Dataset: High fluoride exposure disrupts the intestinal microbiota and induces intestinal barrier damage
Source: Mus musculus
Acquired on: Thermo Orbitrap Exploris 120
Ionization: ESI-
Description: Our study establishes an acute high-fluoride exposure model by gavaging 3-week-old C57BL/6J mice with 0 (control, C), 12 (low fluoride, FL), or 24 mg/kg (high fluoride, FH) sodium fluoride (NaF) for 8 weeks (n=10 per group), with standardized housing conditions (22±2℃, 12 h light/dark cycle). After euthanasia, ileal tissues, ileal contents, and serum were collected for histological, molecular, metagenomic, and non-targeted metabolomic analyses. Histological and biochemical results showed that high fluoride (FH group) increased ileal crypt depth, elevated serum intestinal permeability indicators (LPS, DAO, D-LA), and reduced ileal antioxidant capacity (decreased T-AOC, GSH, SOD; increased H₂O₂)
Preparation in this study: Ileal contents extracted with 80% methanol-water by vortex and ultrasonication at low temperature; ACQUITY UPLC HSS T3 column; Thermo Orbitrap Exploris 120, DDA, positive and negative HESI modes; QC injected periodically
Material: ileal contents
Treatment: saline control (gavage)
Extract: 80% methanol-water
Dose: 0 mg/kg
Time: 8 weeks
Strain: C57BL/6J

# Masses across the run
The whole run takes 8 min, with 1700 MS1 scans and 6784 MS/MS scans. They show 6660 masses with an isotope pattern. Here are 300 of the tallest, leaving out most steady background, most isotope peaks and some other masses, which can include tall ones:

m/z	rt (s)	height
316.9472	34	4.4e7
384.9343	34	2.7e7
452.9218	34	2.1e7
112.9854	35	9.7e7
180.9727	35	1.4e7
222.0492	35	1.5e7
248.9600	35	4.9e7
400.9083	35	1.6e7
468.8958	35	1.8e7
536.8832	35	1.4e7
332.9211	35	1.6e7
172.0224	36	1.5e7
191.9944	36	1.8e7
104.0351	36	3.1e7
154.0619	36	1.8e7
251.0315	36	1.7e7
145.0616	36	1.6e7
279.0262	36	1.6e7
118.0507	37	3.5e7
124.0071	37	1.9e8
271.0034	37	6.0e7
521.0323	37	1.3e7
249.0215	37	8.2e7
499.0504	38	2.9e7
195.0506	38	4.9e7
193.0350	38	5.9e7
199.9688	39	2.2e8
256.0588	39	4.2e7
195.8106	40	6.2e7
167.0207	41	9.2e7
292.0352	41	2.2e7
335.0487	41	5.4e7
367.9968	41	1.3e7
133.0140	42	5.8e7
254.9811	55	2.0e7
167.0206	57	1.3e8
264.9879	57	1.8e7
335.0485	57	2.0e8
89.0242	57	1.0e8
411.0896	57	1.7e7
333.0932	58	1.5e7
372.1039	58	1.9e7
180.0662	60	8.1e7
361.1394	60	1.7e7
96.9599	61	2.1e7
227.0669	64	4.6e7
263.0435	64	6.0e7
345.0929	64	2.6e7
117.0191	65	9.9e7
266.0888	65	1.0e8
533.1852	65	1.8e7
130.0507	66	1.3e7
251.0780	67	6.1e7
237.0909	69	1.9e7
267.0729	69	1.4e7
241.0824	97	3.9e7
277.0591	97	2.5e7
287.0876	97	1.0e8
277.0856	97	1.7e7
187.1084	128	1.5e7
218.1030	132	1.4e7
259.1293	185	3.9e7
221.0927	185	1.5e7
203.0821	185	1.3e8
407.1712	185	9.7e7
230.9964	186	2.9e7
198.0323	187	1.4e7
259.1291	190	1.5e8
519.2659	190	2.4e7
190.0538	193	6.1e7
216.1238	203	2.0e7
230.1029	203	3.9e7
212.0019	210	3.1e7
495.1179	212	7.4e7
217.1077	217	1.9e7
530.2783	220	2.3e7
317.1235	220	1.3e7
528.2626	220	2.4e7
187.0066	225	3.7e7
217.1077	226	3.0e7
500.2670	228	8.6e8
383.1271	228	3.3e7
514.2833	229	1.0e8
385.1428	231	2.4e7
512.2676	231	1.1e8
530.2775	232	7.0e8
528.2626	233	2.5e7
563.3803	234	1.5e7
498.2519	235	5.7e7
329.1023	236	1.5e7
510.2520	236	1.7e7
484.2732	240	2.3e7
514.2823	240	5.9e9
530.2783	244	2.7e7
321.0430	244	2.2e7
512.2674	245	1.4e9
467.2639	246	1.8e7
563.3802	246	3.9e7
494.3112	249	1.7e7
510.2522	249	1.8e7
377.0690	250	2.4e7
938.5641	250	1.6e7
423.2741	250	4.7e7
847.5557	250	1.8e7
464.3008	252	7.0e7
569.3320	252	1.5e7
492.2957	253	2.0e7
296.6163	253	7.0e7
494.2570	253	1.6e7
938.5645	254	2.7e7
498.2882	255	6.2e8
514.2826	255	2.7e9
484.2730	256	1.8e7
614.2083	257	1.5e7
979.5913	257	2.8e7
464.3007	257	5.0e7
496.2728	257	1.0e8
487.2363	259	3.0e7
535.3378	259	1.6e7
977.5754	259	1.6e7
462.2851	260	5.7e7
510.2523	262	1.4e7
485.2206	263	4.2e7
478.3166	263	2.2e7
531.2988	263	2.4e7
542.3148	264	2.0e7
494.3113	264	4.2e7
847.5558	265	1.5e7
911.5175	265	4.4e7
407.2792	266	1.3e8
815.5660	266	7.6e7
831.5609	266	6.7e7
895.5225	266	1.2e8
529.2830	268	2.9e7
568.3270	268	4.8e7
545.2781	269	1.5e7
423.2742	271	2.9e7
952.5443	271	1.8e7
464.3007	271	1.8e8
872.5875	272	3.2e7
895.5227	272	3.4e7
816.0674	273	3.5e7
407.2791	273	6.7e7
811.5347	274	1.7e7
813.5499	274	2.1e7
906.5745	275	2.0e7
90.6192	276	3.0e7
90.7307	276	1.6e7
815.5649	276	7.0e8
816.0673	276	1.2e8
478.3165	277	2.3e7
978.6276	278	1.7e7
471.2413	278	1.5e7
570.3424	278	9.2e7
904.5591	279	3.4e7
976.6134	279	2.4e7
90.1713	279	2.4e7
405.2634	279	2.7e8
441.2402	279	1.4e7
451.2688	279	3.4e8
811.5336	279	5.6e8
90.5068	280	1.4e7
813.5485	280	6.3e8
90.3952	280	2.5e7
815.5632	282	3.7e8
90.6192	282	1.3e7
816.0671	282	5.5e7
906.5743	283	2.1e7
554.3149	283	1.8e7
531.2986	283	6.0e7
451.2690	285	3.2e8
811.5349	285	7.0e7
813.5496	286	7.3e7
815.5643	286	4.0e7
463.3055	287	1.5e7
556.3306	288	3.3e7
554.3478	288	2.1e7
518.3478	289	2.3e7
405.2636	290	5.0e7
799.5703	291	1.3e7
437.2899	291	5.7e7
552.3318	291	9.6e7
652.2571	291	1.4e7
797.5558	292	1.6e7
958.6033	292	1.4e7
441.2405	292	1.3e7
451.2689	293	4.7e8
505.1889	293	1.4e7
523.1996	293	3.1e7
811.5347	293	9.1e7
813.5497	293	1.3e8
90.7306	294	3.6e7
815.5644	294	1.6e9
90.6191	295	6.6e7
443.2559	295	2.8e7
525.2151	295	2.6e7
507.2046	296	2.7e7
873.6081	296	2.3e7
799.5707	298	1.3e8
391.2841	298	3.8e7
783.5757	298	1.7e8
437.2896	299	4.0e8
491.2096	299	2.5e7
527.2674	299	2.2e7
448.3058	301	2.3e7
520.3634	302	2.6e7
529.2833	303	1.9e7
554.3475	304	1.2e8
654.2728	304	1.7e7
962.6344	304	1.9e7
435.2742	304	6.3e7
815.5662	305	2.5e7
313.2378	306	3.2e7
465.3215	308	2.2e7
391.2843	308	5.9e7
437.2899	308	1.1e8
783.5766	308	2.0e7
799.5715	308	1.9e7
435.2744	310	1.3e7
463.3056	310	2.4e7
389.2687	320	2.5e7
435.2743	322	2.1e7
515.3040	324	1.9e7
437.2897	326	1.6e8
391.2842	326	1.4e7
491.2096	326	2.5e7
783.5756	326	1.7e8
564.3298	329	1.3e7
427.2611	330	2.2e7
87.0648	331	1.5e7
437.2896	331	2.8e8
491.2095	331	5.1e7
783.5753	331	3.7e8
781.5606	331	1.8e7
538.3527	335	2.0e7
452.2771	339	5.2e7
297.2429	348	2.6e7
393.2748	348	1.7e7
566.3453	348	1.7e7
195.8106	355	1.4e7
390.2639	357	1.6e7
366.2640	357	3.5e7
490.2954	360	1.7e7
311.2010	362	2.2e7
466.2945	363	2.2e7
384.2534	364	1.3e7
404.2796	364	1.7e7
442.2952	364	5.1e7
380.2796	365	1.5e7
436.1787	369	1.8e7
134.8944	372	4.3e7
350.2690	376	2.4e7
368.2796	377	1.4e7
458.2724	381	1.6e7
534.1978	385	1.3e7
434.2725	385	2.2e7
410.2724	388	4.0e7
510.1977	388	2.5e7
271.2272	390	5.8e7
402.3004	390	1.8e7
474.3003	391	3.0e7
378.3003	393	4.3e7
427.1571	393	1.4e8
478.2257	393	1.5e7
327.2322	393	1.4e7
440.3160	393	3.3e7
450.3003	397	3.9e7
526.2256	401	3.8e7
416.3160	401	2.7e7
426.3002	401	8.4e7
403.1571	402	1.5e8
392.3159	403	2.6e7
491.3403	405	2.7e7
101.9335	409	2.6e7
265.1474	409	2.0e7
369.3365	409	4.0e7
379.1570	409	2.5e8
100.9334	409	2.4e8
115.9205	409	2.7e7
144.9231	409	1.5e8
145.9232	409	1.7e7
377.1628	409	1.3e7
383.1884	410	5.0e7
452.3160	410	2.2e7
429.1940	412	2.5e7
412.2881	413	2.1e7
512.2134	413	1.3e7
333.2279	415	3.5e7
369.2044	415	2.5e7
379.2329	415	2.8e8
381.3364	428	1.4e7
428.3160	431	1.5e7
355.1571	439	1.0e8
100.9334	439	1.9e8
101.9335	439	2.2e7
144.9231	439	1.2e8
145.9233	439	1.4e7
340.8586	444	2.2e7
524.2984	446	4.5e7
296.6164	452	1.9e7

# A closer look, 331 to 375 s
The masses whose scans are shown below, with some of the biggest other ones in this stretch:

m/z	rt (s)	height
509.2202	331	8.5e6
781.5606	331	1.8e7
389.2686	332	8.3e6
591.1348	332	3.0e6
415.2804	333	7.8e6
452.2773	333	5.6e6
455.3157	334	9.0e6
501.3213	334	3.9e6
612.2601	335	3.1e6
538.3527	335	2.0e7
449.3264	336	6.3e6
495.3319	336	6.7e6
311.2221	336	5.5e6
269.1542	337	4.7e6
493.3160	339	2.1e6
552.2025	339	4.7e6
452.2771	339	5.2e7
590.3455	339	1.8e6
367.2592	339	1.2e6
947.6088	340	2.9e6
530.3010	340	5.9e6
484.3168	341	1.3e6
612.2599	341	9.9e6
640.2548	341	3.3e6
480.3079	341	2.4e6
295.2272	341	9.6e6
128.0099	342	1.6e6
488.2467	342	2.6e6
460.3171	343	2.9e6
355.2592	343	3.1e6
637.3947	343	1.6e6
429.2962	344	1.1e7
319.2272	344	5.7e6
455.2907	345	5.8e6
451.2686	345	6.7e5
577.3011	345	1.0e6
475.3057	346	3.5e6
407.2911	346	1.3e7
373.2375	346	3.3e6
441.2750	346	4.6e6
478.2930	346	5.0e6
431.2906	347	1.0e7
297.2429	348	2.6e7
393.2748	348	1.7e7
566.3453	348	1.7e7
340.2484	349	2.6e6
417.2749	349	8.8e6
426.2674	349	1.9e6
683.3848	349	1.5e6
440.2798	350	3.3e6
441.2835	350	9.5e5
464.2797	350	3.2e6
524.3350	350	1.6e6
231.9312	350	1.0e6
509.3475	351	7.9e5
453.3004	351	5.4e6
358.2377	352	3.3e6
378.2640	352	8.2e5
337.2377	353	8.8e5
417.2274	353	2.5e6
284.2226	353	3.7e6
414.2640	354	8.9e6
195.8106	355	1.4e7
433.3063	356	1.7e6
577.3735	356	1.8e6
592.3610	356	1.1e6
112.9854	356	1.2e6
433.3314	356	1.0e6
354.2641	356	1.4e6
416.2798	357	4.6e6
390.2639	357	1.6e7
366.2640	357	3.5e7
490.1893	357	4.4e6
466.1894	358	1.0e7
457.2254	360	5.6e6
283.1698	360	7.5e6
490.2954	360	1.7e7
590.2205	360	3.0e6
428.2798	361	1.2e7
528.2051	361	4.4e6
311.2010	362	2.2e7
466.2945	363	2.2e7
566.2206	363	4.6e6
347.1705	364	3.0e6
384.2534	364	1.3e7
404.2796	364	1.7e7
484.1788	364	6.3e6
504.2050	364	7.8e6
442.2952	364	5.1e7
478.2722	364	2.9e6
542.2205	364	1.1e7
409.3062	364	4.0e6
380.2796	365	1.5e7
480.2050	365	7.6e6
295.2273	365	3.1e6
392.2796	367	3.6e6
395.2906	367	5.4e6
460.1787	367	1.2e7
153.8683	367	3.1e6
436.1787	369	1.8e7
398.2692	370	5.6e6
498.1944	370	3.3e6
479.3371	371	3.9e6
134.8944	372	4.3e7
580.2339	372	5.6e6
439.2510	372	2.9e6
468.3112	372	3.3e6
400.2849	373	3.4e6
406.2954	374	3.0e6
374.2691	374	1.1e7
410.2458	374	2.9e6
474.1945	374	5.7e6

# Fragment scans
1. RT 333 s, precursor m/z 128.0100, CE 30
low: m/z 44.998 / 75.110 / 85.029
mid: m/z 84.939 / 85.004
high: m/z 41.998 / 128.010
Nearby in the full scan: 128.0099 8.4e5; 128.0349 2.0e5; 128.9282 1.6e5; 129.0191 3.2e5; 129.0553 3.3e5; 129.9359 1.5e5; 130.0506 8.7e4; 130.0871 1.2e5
Composition C3H2N3O3-; not identified further. Estimated probability 1.00.
Peak assignments: m/z 128.010 C3H2N3O3- (precursor); m/z 85.004 C2HN2O2-; m/z 41.998 CNO-

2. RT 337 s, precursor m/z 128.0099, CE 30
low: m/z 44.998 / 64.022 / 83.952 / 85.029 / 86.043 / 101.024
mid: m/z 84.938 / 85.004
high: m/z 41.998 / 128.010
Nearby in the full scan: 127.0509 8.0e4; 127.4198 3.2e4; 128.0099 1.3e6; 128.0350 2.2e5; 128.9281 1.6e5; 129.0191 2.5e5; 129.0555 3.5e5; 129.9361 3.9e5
Composition C3H2N3O3-; not identified further. Estimated probability 1.00.
Peak assignments: m/z 128.010 C3H2N3O3- (precursor); m/z 85.004 C2HN2O2-; m/z 41.998 CNO-

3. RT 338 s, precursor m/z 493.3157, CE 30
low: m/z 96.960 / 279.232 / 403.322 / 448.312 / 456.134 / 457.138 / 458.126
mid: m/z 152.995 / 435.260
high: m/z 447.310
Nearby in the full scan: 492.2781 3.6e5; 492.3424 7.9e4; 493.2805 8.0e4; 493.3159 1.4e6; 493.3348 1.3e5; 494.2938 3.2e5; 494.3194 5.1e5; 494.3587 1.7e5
Composition C28H45O7-; not identified further. Estimated probability 0.96. Class: Steroids and steroid derivatives.
Peak assignments: m/z 447.310 C27H43O5-; m/z 279.232 C18H31O2-

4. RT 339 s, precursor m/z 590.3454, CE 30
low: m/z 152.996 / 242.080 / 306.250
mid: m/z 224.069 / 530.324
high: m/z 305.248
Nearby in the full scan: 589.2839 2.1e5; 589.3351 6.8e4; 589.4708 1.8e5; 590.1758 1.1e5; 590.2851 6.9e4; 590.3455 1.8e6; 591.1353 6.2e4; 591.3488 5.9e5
Level 3: LPC 20:3 | C28H52NO7P | [M+HCOO]-. The chain is known only by its carbons and double bonds.
Peak assignments: m/z 530.324 C27H49NO7P-; m/z 305.248 C20H33O2-; m/z 224.069 C7H15NO5P-

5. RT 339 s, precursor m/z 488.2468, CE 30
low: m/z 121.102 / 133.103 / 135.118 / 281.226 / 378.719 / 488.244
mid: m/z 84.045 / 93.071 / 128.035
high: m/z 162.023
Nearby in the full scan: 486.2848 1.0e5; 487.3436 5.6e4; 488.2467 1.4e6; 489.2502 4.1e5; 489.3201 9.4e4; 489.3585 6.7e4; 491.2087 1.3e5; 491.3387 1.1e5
Ion C27H38NO5S-, likely [M-H]- of C27H39NO5S; structure open. Estimated probability 0.96.
Possible structures for C27H39NO5S [M-H]- (probability): 0.15 CCC=CCC=CCC=CCC=CCC=CCC=CC(CC(=O)O)SCC(NC(C)=O)C(=O)O (in silico); 0.03 CCC=CCC=CCC=CCC=CCC=CC=CC(CCC(=O)O)SCC(NC(C)=O)C(=O)O (in silico); 0.82 none of these
Peak assignments: m/z 488.244 C27H38NO5S- (precursor); m/z 162.023 C5H8NO3S-; m/z 128.035 C5H6NO3-; m/z 93.071 C7H9-; m/z 84.045 C4H6NO-

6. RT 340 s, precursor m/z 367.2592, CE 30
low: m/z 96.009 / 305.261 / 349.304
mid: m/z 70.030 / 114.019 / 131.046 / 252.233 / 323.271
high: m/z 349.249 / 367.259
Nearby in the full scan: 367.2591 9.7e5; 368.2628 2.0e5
Composition C20H35N2O4-; not identified further. Estimated probability 1.00. Class: Carboxylic acids and derivatives.
Peak assignments: m/z 367.259 C20H35N2O4- (precursor); m/z 349.249 C20H33N2O3-; m/z 252.233 C16H30NO-; m/z 131.046 C4H7N2O3-; m/z 114.019 C4H4NO3-; m/z 96.009 C4H2NO2-; m/z 70.030 C3H4NO-

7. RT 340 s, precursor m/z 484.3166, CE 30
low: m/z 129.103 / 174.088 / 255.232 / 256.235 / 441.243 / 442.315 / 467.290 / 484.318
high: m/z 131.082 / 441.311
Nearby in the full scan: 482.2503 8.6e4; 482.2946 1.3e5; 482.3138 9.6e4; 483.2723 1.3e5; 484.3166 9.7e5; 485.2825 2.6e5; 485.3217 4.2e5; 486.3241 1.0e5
Ion formula probably C28H42N3O4-. Estimated probability 0.57.
Peak assignments: m/z 484.318 C28H42N3O4- (precursor); m/z 441.311 C27H41N2O3-; m/z 174.088 C6H12N3O3-; m/z 131.082 C5H11N2O2-

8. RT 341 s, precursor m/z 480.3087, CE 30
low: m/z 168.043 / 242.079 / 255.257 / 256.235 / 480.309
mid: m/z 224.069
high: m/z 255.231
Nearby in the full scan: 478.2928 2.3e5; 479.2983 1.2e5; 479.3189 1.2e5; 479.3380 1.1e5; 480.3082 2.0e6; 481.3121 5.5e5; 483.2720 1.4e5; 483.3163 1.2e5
Composition C23H47NO7P-; not identified further.

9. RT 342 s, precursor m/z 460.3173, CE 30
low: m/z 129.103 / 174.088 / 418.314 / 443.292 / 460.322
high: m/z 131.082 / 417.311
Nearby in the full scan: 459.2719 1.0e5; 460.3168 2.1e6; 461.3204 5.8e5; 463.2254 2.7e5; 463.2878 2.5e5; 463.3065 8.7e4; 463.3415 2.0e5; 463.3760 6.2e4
Ion C26H42N3O4-, likely [M-H]- of C26H43N3O4; structure open. Estimated probability 0.99. Class: Carboxylic acids and derivatives.
Peak assignments: m/z 460.322 C26H42N3O4- (precursor); m/z 417.311 C25H41N2O3-; m/z 131.082 C5H11N2O2-

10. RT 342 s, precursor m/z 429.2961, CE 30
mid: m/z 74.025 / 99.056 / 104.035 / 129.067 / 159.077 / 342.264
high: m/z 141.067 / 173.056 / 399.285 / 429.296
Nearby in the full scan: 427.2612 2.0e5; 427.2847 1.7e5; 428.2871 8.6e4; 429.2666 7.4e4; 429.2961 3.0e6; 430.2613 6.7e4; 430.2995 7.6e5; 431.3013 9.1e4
Ion C22H41N2O6-, likely [M-H]- of C22H42N2O6; structure open. Estimated probability 1.00. Class: Carboxylic acids and derivatives.
Possible structures for C22H42N2O6 [M-H]- (probability): 0.24 N-3-hydroxy-13-methyl-hexadecanoyl glycyl-serine, CC(C)CCCCCCCCCCCC(O)CC(=O)NCC(=O)NC(CO)C(=O)O; 0.08 CCCCCCCCCCCCCCC(O)CC(=O)NCC(=O)NC(CO)C(=O)O (in silico); 0.68 none of these
Peak assignments: m/z 429.296 C22H41N2O6- (precursor); m/z 399.285 C21H39N2O5-; m/z 342.264 C19H36NO4-; m/z 173.056 C6H9N2O4-; m/z 159.077 C6H11N2O3-; m/z 141.067 C6H9N2O2-; m/z 129.067 C5H9N2O2-; m/z 104.035 C3H6NO3-; m/z 99.056 C4H7N2O-; m/z 74.025 C2H4NO2-

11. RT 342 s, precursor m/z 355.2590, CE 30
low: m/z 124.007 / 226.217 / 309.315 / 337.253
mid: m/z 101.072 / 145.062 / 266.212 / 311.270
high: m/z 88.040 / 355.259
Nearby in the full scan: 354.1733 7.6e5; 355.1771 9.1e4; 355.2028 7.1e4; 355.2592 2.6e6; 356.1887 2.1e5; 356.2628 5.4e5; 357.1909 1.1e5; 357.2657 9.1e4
Composition C19H35N2O4-; not identified further. Estimated probability 0.99. Class: Carboxylic acids and derivatives.
Peak assignments: m/z 355.259 C19H35N2O4- (precursor); m/z 311.270 C18H35N2O2-; m/z 266.212 C16H28NO2-; m/z 145.062 C5H9N2O3-; m/z 101.072 C4H9N2O-; m/z 88.040 C3H6NO2-

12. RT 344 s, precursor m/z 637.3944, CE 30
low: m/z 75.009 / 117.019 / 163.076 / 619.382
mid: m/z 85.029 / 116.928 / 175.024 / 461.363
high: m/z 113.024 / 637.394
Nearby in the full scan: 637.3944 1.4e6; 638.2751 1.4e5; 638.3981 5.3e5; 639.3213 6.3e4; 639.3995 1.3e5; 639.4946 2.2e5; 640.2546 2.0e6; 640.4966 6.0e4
Composition C35H57O10-; not identified further. Estimated probability 1.00.
Peak assignments: m/z 637.394 C35H57O10- (precursor); m/z 461.363 C29H49O4-; m/z 175.024 C6H7O6-; m/z 163.076 C10H11O2-; m/z 117.019 C4H5O4-; m/z 113.024 C5H5O3-; m/z 85.029 C4H5O2-; m/z 75.009 C2H3O3-

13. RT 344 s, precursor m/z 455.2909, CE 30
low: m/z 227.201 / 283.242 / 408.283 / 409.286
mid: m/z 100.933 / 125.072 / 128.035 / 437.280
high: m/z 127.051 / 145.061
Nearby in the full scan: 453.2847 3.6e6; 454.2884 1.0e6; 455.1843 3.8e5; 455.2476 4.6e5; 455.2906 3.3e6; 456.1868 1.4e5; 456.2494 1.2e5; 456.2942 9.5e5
Composition C27H39N2O4-; not identified further. Estimated probability 1.00. Class: Carboxylic acids and derivatives.
Peak assignments: m/z 437.280 C27H37N2O3-; m/z 409.286 C26H37N2O2-; m/z 283.242 C21H31-; m/z 227.201 C14H27O2-; m/z 145.061 C5H9N2O3-; m/z 128.035 C5H6NO3-; m/z 127.051 C5H7N2O2-; m/z 125.072 C6H9N2O-

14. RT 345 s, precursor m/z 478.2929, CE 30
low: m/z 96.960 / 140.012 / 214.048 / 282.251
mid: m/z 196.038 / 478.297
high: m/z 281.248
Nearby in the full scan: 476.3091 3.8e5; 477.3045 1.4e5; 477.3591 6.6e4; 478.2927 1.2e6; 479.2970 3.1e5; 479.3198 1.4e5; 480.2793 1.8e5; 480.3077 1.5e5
[M-H]- of LPE 18:1, C23H46NO7P (rule-based lipid annotation).
Peak assignments: m/z 478.297 C23H45NO7P- (precursor); m/z 281.248 C18H33O2-; m/z 196.038 C5H11NO5P-

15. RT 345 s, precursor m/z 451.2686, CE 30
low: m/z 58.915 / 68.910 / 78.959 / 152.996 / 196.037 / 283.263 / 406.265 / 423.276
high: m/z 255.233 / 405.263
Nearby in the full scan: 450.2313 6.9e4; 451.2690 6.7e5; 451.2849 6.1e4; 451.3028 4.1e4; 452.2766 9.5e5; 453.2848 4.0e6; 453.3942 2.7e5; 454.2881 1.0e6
Composition C25H39O7-; not identified further. Estimated probability 1.00. Class: Steroids and steroid derivatives.
Peak assignments: m/z 405.263 C24H37O5-; m/z 255.233 C16H31O2-

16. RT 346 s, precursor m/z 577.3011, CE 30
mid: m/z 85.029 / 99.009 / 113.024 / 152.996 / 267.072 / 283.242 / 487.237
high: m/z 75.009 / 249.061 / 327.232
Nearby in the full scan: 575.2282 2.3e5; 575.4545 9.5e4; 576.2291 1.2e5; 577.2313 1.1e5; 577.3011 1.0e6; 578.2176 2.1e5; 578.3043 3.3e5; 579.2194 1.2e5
Composition C31H45O10-; not identified further. Estimated probability 0.93.
Peak assignments: m/z 327.232 C22H31O2-; m/z 283.242 C21H31-; m/z 267.072 C9H15O9-; m/z 249.061 C9H13O8-; m/z 113.024 C5H5O3-; m/z 99.009 C4H3O3-; m/z 85.029 C4H5O2-; m/z 75.009 C2H3O3-

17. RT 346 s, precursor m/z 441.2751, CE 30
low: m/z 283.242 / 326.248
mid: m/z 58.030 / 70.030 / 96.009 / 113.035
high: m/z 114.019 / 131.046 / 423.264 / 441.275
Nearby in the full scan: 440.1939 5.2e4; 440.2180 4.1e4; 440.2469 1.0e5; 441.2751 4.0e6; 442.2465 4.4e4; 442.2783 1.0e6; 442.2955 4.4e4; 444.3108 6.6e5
Ion C26H37N2O4-, likely [M-H]- of C26H38N2O4; structure open. Estimated probability 0.99. Class: Carboxylic acids and derivatives.
Peak assignments: m/z 441.275 C26H37N2O4- (precursor); m/z 423.264 C26H35N2O3-; m/z 283.242 C21H31-; m/z 131.046 C4H7N2O3-; m/z 114.019 C4H4NO3-; m/z 113.035 C4H5N2O2-; m/z 96.009 C4H2NO2-; m/z 70.030 C3H4NO-; m/z 58.030 C2H4NO-

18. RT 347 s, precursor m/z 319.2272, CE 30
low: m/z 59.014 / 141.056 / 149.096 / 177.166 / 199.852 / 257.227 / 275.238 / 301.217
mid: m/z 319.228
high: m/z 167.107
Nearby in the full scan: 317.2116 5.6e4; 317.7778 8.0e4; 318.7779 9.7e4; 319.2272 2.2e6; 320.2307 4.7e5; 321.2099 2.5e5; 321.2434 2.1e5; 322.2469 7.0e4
Ion C20H31O3-, likely [M-H]- of C20H32O3; structure open. Estimated probability 0.93.
Peak assignments: m/z 319.228 C20H31O3- (precursor); m/z 301.217 C20H29O2-; m/z 257.227 C19H29-; m/z 167.107 C10H15O2-; m/z 149.096 C10H13O-; m/z 59.014 C2H3O2-

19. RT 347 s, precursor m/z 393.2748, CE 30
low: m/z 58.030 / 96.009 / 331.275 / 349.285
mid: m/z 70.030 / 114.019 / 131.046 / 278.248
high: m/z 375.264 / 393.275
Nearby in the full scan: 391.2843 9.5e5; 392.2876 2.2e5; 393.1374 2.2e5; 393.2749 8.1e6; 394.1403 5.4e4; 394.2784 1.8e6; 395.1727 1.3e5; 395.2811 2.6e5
Composition C22H37N2O4-; not identified further. Estimated probability 1.00. Class: Carboxylic acids and derivatives.
Peak assignments: m/z 393.275 C22H37N2O4- (precursor); m/z 375.264 C22H35N2O3-; m/z 349.285 C21H37N2O2-; m/z 331.275 C21H35N2O-; m/z 278.248 C18H32NO-; m/z 131.046 C4H7N2O3-; m/z 114.019 C4H4NO3-; m/z 96.009 C4H2NO2-; m/z 70.030 C3H4NO-; m/z 58.030 C2H4NO-

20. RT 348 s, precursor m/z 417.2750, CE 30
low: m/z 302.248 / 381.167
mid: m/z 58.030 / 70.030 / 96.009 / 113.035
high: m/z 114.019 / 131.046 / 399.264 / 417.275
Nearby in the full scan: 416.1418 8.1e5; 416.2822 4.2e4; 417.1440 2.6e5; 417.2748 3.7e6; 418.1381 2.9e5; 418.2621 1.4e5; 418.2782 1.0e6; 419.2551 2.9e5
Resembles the [M-H]- spectrum of Asn-UDCA (CC(CCC(=O)NC(CC(N)=O)C(=O)O)C1CCC2C3C(O)CC4CC(O)CCC4(C)C3CCC12C, m/z 505.3283); the precursor differs by -C4H8O2. Likely C24H38N2O4, observed as [M-H]-. Treat the relationship as a lead only.
Peak assignments: m/z 417.275 C24H37N2O4- (precursor); m/z 399.264 C24H35N2O3-; m/z 302.248 C20H32NO-; m/z 131.046 C4H7N2O3-; m/z 114.019 C4H4NO3-; m/z 113.035 C4H5N2O2-; m/z 96.009 C4H2NO2-; m/z 70.030 C3H4NO-

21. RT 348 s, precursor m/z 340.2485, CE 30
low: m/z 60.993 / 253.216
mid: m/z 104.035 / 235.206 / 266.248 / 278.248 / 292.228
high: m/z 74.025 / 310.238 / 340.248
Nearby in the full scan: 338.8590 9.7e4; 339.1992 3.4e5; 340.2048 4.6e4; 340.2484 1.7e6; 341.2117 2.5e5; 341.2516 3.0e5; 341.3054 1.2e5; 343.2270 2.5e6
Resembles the [M-H]- spectrum of FA 18:1 amide of serine (m/z 368.2806); the precursor differs by -C2H4. Formula C19H35NO4, [M-H]-. Suggests C2H4 fewer (chain two carbons shorter).
Peak assignments: m/z 340.248 C19H34NO4- (precursor); m/z 310.238 C18H32NO3-; m/z 292.228 C18H30NO2-; m/z 278.248 C18H32NO-; m/z 266.248 C17H32NO-; m/z 253.216 C16H29O2-; m/z 235.206 C16H27O-; m/z 104.035 C3H6NO3-; m/z 74.025 C2H4NO2-; m/z 60.993 CHO3-

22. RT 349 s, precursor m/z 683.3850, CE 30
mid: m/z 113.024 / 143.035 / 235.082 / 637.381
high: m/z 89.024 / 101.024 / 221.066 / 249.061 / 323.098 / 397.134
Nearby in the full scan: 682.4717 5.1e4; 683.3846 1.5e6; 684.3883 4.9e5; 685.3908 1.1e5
Composition C32H59O15-; not identified further. Estimated probability 0.97.
Peak assignments: m/z 637.381 C31H57O13-; m/z 397.134 C15H25O12-; m/z 323.098 C12H19O10-; m/z 249.061 C9H13O8-; m/z 235.082 C9H15O7-; m/z 221.066 C8H13O7-; m/z 143.035 C6H7O4-; m/z 113.024 C5H5O3-; m/z 101.024 C4H5O3-; m/z 89.024 C3H5O3-

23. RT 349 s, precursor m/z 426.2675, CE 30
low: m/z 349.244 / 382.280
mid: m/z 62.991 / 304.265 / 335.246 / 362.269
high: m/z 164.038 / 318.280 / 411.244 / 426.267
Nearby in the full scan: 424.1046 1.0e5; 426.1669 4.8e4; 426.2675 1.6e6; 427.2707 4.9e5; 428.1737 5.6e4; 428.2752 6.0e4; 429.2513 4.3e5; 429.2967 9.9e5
Ion C23H40NO4S-, likely [M-H]- of C23H41NO4S; structure open. Estimated probability 0.98. Class: Carboxylic acids and derivatives.
Peak assignments: m/z 426.267 C23H40NO4S- (precursor); m/z 411.244 C22H37NO4S-•; m/z 362.269 C22H36NO3-; m/z 335.246 C20H33NO3-•; m/z 318.280 C21H36NO-; m/z 304.265 C20H34NO-; m/z 164.038 C5H10NO3S-; m/z 62.991 CH3OS-

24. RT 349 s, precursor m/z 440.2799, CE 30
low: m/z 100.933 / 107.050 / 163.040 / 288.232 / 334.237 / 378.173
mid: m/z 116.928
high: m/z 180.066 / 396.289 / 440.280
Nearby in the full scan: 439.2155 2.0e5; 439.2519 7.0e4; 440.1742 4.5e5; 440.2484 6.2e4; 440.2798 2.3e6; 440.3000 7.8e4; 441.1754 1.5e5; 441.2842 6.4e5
Composition C27H38NO4-; not identified further. Estimated probability 1.00. Class: Carboxylic acids and derivatives.
Peak assignments: m/z 440.280 C27H38NO4- (precursor); m/z 396.289 C26H38NO2-; m/z 180.066 C9H10NO3-; m/z 163.040 C9H7O3-; m/z 107.050 C7H7O-

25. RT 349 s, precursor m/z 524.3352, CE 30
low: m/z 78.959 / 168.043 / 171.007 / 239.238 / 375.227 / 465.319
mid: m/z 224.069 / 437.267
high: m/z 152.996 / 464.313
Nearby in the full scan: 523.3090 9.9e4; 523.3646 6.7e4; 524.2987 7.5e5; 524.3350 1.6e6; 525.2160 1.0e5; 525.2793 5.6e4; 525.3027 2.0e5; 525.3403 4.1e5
Composition C25H51NO8P-; not identified further. Estimated probability 0.99. Class: Glycerophospholipids.
Peak assignments: m/z 464.313 C23H47NO6P-; m/z 437.267 C21H42O7P-; m/z 224.069 C7H15NO5P-; m/z 152.996 C3H6O5P-; m/z 78.959 O3P-

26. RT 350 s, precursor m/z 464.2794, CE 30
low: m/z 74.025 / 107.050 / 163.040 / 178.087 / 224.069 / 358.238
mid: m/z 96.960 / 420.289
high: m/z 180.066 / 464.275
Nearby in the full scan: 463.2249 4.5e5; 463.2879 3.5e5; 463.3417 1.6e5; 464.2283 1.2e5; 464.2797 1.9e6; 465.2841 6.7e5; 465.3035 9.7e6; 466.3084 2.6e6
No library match. Tentative formulas, best first: C29H38NO4- 0.84. If C29H38NO4-: assigned product ions: 420.289 C28H38NO2-, 358.238 C22H32NO3-, 180.066 C9H10NO3-, 178.087 C10H12NO2-, 163.040 C9H7O3-. Precursor loses CO2 to 420.289.

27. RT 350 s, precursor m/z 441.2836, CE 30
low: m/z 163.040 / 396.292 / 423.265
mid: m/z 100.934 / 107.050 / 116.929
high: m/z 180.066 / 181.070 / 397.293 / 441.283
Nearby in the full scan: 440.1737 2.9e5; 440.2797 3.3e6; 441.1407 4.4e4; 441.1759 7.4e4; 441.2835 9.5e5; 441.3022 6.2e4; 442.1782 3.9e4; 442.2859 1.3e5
Composition C24H41O7-; not identified further. This scan alone may not settle the call. Some main peaks are unassigned, so the spectrum may be mixed.

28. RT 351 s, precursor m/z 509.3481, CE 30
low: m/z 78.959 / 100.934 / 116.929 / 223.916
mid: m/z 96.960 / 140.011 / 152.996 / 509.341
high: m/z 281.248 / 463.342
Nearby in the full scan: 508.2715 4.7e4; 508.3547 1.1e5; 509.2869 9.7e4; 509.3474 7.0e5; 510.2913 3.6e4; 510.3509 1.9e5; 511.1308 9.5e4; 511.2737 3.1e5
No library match. Tentative formulas, best first: C29H49O7- 0.83. If C29H49O7-: peaks explained: 463.342 C28H47O5-, 281.248 C18H33O2-. Precursor loses CH2O2 to 463.342.

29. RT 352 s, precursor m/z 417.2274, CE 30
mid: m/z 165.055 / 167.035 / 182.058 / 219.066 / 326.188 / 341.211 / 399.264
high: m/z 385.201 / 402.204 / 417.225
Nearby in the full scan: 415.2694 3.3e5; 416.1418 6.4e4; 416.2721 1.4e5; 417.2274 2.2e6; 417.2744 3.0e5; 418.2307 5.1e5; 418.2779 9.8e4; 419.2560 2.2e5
Ion C24H33O6-, likely [M-H]- of C24H34O6; structure open. Estimated probability 0.98.
Peak assignments: m/z 417.225 C24H33O6- (precursor); m/z 402.204 C23H30O6-•; m/z 385.201 C23H29O5-; m/z 341.211 C22H29O3-; m/z 326.188 C21H26O3-•; m/z 219.066 C12H11O4-; m/z 182.058 C9H10O4-•; m/z 167.035 C8H7O4-; m/z 165.055 C9H9O3-

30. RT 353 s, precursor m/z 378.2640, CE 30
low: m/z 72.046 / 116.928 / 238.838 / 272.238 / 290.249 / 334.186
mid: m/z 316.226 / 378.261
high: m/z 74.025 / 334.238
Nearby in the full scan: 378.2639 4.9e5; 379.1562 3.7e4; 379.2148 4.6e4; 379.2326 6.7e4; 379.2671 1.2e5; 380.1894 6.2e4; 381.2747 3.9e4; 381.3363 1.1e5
Ion C22H36NO4-, likely [M-H]- of C22H37NO4; structure open. Estimated probability 0.99. Class: Carboxylic acids and derivatives.
Peak assignments: m/z 378.261 C22H36NO4- (precursor); m/z 334.238 C20H32NO3-; m/z 290.249 C19H32NO-; m/z 272.238 C19H30N-; m/z 74.025 C2H4NO2-

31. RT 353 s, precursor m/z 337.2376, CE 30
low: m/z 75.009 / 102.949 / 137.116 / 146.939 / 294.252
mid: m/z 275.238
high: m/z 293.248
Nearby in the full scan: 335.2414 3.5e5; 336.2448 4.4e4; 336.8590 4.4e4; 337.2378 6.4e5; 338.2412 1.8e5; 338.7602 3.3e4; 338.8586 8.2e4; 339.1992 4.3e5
Ion C20H33O4-, likely [M-H]- of C20H34O4; structure open. Estimated probability 0.99.
Peak assignments: m/z 293.248 C19H33O2-; m/z 275.238 C19H31O-

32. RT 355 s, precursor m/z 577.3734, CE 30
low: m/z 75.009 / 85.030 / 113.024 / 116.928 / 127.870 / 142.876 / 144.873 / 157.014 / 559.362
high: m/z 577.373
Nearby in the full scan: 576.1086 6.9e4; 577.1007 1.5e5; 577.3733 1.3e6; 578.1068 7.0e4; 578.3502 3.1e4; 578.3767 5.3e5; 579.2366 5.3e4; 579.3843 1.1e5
Ion C33H53O8-, likely [M-H]- of C33H54O8; structure open. Estimated probability 0.92. Class: Steroids and steroid derivatives.
Possible structures for C33H54O8 [M-H]- (probability): 0.05 CC(C)CC(=O)CC(C)C1CCC2C3CCC4CC(OC5OC(C(=O)O)C(O)C(O)C5O)CCC4(C)C3CCC12C; 0.05 CC(CCCC(C)(C)O)C1CCC2C3CC=C4CC(OC5OC(C(=O)O)C(O)C(O)C5O)CCC4(C)C3CCC12C (in silico); 0.90 none of these
Peak assignments: m/z 577.373 C33H53O8- (precursor); m/z 559.362 C33H51O7-; m/z 157.014 C6H5O5-; m/z 113.024 C5H5O3-; m/z 85.030 C4H5O2-; m/z 75.009 C2H3O3-

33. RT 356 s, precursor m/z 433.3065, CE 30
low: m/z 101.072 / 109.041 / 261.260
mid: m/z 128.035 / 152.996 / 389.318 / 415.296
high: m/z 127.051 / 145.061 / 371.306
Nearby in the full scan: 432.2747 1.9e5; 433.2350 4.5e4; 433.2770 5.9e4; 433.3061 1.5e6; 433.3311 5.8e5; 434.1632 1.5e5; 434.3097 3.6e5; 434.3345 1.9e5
Ion C25H41N2O4-, likely [M-H]- of C25H42N2O4; structure open. Estimated probability 0.98. Class: Carboxylic acids and derivatives.
Peak assignments: m/z 415.296 C25H39N2O3-; m/z 371.306 C24H39N2O-; m/z 145.061 C5H9N2O3-; m/z 128.035 C5H6NO3-; m/z 127.051 C5H7N2O2-; m/z 101.072 C4H9N2O-

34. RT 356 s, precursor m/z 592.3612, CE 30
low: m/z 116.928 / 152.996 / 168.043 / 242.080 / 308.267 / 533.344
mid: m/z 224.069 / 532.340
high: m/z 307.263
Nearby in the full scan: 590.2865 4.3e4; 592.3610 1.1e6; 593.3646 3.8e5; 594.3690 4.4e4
Fragments are those of a lysophosphatidylcholine. Mass fits LPC 20:2, C28H54NO7P, as [M+HCOO]-.
Peak assignments: m/z 532.340 C27H51NO7P-; m/z 307.263 C20H35O2-; m/z 224.069 C7H15NO5P-

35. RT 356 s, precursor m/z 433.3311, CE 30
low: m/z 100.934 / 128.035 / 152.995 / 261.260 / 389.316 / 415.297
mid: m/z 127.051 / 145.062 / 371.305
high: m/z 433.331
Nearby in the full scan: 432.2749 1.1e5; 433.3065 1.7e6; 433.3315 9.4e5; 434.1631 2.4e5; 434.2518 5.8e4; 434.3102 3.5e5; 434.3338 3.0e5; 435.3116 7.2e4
Ion formula probably C27H45O4-. This ion alone may not settle the call. The spectrum may be mixed.

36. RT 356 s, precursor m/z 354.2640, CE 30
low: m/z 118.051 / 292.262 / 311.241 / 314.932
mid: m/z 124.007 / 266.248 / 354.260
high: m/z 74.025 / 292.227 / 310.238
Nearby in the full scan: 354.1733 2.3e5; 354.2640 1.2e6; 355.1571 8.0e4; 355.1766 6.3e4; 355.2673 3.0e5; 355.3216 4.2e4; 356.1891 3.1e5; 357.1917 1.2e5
Ion C20H36NO4-, likely [M-H]- of C20H37NO4; structure open. Estimated probability 0.99. Class: Carboxylic acids and derivatives.
Peak assignments: m/z 310.238 C18H32NO3-; m/z 292.227 C18H30NO2-; m/z 266.248 C17H32NO-; m/z 74.025 C2H4NO2-

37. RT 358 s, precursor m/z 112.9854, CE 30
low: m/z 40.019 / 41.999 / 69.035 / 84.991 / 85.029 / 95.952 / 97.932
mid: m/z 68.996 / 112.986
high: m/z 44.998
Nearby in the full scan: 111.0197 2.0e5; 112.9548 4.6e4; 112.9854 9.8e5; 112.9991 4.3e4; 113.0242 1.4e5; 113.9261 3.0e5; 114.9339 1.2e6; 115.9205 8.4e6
Composition C2F3O2-; not identified further. Some main peaks are unassigned, so the spectrum may be mixed.

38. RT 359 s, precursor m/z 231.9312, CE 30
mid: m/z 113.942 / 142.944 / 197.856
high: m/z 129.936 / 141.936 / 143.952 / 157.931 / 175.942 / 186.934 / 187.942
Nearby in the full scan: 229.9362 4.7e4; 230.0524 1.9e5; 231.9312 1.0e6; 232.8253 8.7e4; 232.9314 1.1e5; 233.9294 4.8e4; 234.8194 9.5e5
Reads as inorganic or metal-containing ion. Estimated probability 0.80.

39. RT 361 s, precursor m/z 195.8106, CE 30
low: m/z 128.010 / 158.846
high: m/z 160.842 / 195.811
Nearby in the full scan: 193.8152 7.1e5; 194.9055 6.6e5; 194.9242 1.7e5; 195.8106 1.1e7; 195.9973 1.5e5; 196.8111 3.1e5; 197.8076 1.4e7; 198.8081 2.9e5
Reads as inorganic or metal-containing ion. This scan alone may not settle the call. Estimated probability 0.72.

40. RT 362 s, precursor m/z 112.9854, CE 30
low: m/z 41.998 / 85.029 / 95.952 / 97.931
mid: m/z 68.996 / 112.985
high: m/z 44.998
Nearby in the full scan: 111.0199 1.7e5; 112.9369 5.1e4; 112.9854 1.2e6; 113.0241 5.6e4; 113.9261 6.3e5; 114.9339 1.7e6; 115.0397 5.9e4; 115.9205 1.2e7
Ion formula probably C2F3O2-. Some main peaks are unassigned, so the spectrum may be mixed.

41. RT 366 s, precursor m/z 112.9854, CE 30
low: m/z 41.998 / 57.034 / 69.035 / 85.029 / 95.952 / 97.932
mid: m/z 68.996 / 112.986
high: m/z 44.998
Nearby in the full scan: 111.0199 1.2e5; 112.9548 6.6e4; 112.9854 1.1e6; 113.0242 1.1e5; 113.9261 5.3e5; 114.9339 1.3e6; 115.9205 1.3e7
Composition C2F3O2-; not identified further. Some main peaks are unassigned, so the spectrum may be mixed.

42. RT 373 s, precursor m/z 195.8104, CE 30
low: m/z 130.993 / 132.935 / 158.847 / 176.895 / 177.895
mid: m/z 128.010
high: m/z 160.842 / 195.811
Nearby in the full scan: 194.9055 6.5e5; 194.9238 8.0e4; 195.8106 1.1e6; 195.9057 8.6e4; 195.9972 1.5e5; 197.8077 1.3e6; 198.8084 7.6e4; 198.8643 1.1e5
Reads as inorganic or metal-containing ion. This scan alone may not settle the call. Estimated probability 0.78.

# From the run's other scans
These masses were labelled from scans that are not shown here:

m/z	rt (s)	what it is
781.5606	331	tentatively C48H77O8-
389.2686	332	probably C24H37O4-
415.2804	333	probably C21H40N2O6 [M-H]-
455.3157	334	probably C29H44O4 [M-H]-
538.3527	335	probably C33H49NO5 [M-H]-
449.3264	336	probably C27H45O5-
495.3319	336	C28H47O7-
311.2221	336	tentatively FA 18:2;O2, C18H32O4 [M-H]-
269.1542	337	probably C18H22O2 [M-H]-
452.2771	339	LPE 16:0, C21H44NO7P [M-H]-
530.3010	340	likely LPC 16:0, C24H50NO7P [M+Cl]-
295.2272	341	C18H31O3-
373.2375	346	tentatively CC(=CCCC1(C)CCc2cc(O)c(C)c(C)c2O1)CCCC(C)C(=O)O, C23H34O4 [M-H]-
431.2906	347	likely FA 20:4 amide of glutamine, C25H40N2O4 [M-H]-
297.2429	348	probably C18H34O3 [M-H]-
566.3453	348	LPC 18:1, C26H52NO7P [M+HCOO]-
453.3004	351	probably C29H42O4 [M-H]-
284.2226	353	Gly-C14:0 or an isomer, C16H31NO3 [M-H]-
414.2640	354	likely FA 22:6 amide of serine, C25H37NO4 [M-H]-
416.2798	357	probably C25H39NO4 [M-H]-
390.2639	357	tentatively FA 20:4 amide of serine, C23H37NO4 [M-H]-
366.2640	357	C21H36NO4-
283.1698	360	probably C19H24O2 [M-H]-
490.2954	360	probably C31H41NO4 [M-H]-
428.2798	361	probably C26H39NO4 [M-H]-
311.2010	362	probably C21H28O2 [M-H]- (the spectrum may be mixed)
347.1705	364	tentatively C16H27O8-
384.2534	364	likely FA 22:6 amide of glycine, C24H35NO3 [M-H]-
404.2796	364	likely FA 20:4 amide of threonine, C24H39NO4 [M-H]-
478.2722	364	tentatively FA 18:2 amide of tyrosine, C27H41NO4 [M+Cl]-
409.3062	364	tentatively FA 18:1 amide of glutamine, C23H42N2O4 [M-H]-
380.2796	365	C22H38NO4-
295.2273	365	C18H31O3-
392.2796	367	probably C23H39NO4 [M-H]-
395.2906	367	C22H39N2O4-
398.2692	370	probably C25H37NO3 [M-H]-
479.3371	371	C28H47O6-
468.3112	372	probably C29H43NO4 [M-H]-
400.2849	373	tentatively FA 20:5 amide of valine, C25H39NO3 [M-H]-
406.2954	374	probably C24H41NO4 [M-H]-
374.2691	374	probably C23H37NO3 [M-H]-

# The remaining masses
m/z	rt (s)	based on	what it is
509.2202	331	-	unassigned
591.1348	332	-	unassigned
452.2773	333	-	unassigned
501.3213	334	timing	probably [M+HCOO]- of the molecule that gives 455.3157 (C29H44O4)
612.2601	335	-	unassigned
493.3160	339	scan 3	C28H45O7-
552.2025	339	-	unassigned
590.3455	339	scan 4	LPC 20:3, C28H52NO7P [M+HCOO]-
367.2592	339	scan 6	C20H35N2O4-
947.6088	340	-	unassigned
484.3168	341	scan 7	tentatively C28H42N3O4-
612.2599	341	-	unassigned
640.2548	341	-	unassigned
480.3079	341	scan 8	probably C23H47NO7P-
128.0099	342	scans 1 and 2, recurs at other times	C3H2N3O3- (perhaps background, or a peak's tail)
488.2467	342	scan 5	probably C27H39NO5S [M-H]-
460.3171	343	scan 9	probably C26H43N3O4 [M-H]-
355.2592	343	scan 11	C19H35N2O4-
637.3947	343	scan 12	C35H57O10-
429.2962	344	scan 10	probably C22H42N2O6 [M-H]-
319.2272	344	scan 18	probably C20H32O3 [M-H]-
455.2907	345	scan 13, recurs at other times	C27H39N2O4- (perhaps background, or a peak's tail)
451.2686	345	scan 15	C25H39O7-
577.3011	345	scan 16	C31H45O10-
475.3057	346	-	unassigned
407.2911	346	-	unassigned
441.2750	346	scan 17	probably C26H38N2O4 [M-H]-
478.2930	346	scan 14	LPE 18:1, C23H46NO7P [M-H]-
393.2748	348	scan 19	C22H37N2O4-
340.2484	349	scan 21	probably C19H35NO4 [M-H]-
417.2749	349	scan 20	probably C24H38N2O4 [M-H]-
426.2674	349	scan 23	probably C23H41NO4S [M-H]-
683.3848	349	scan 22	C32H59O15-
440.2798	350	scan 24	C27H38NO4-
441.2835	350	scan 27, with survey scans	probably an isotope peak of 440.2798, and not the ion that its scan alone suggests
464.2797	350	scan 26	unassigned
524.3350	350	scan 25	C25H51NO8P-
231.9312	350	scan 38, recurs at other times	probably an inorganic or metal-containing ion (perhaps background, or a peak's tail)
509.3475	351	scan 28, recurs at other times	unassigned (perhaps background, or a peak's tail)
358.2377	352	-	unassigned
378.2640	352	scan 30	probably C22H37NO4 [M-H]-
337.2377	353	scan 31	probably C20H34O4 [M-H]-
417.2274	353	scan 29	probably C24H34O6 [M-H]-
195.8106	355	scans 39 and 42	probably an inorganic or metal-containing ion
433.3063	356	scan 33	probably C25H42N2O4 [M-H]-
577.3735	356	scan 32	probably C33H54O8 [M-H]-
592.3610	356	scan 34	LPC 20:2, C28H54NO7P [M+HCOO]-
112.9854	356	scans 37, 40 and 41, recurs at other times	probably C2F3O2- (the spectrum may be mixed) (perhaps background, or a peak's tail)
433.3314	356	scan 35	tentatively C27H45O4- (the spectrum may be mixed)
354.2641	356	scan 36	probably C20H37NO4 [M-H]-
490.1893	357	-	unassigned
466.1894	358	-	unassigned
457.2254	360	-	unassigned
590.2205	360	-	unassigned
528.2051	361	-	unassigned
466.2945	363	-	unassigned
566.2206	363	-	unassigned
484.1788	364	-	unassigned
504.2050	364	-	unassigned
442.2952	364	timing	probably [M-H]- of the molecule that gives 478.2722 (tentatively FA 18:2 amide of tyrosine)
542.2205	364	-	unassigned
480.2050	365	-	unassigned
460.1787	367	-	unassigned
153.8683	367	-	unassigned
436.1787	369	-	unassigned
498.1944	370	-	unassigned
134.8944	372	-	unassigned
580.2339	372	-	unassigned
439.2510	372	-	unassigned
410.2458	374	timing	probably [M+Cl]- of the molecule that gives 374.2691 (C23H37NO3)
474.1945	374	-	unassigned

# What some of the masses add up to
- At 334 s, 2 masses probably come from one molecule, C29H44O4: 455.3157 [M-H]- and 501.3213 [M+HCOO]-.
- At 364 s, 2 masses probably come from one molecule, tentatively FA 18:2 amide of tyrosine (C27H41NO4): 478.2722 [M+Cl]- and 442.2952 [M-H]-.
- At 374 s, 2 masses probably come from one molecule, C23H37NO3: 374.2691 [M-H]- and 410.2458 [M+Cl]-.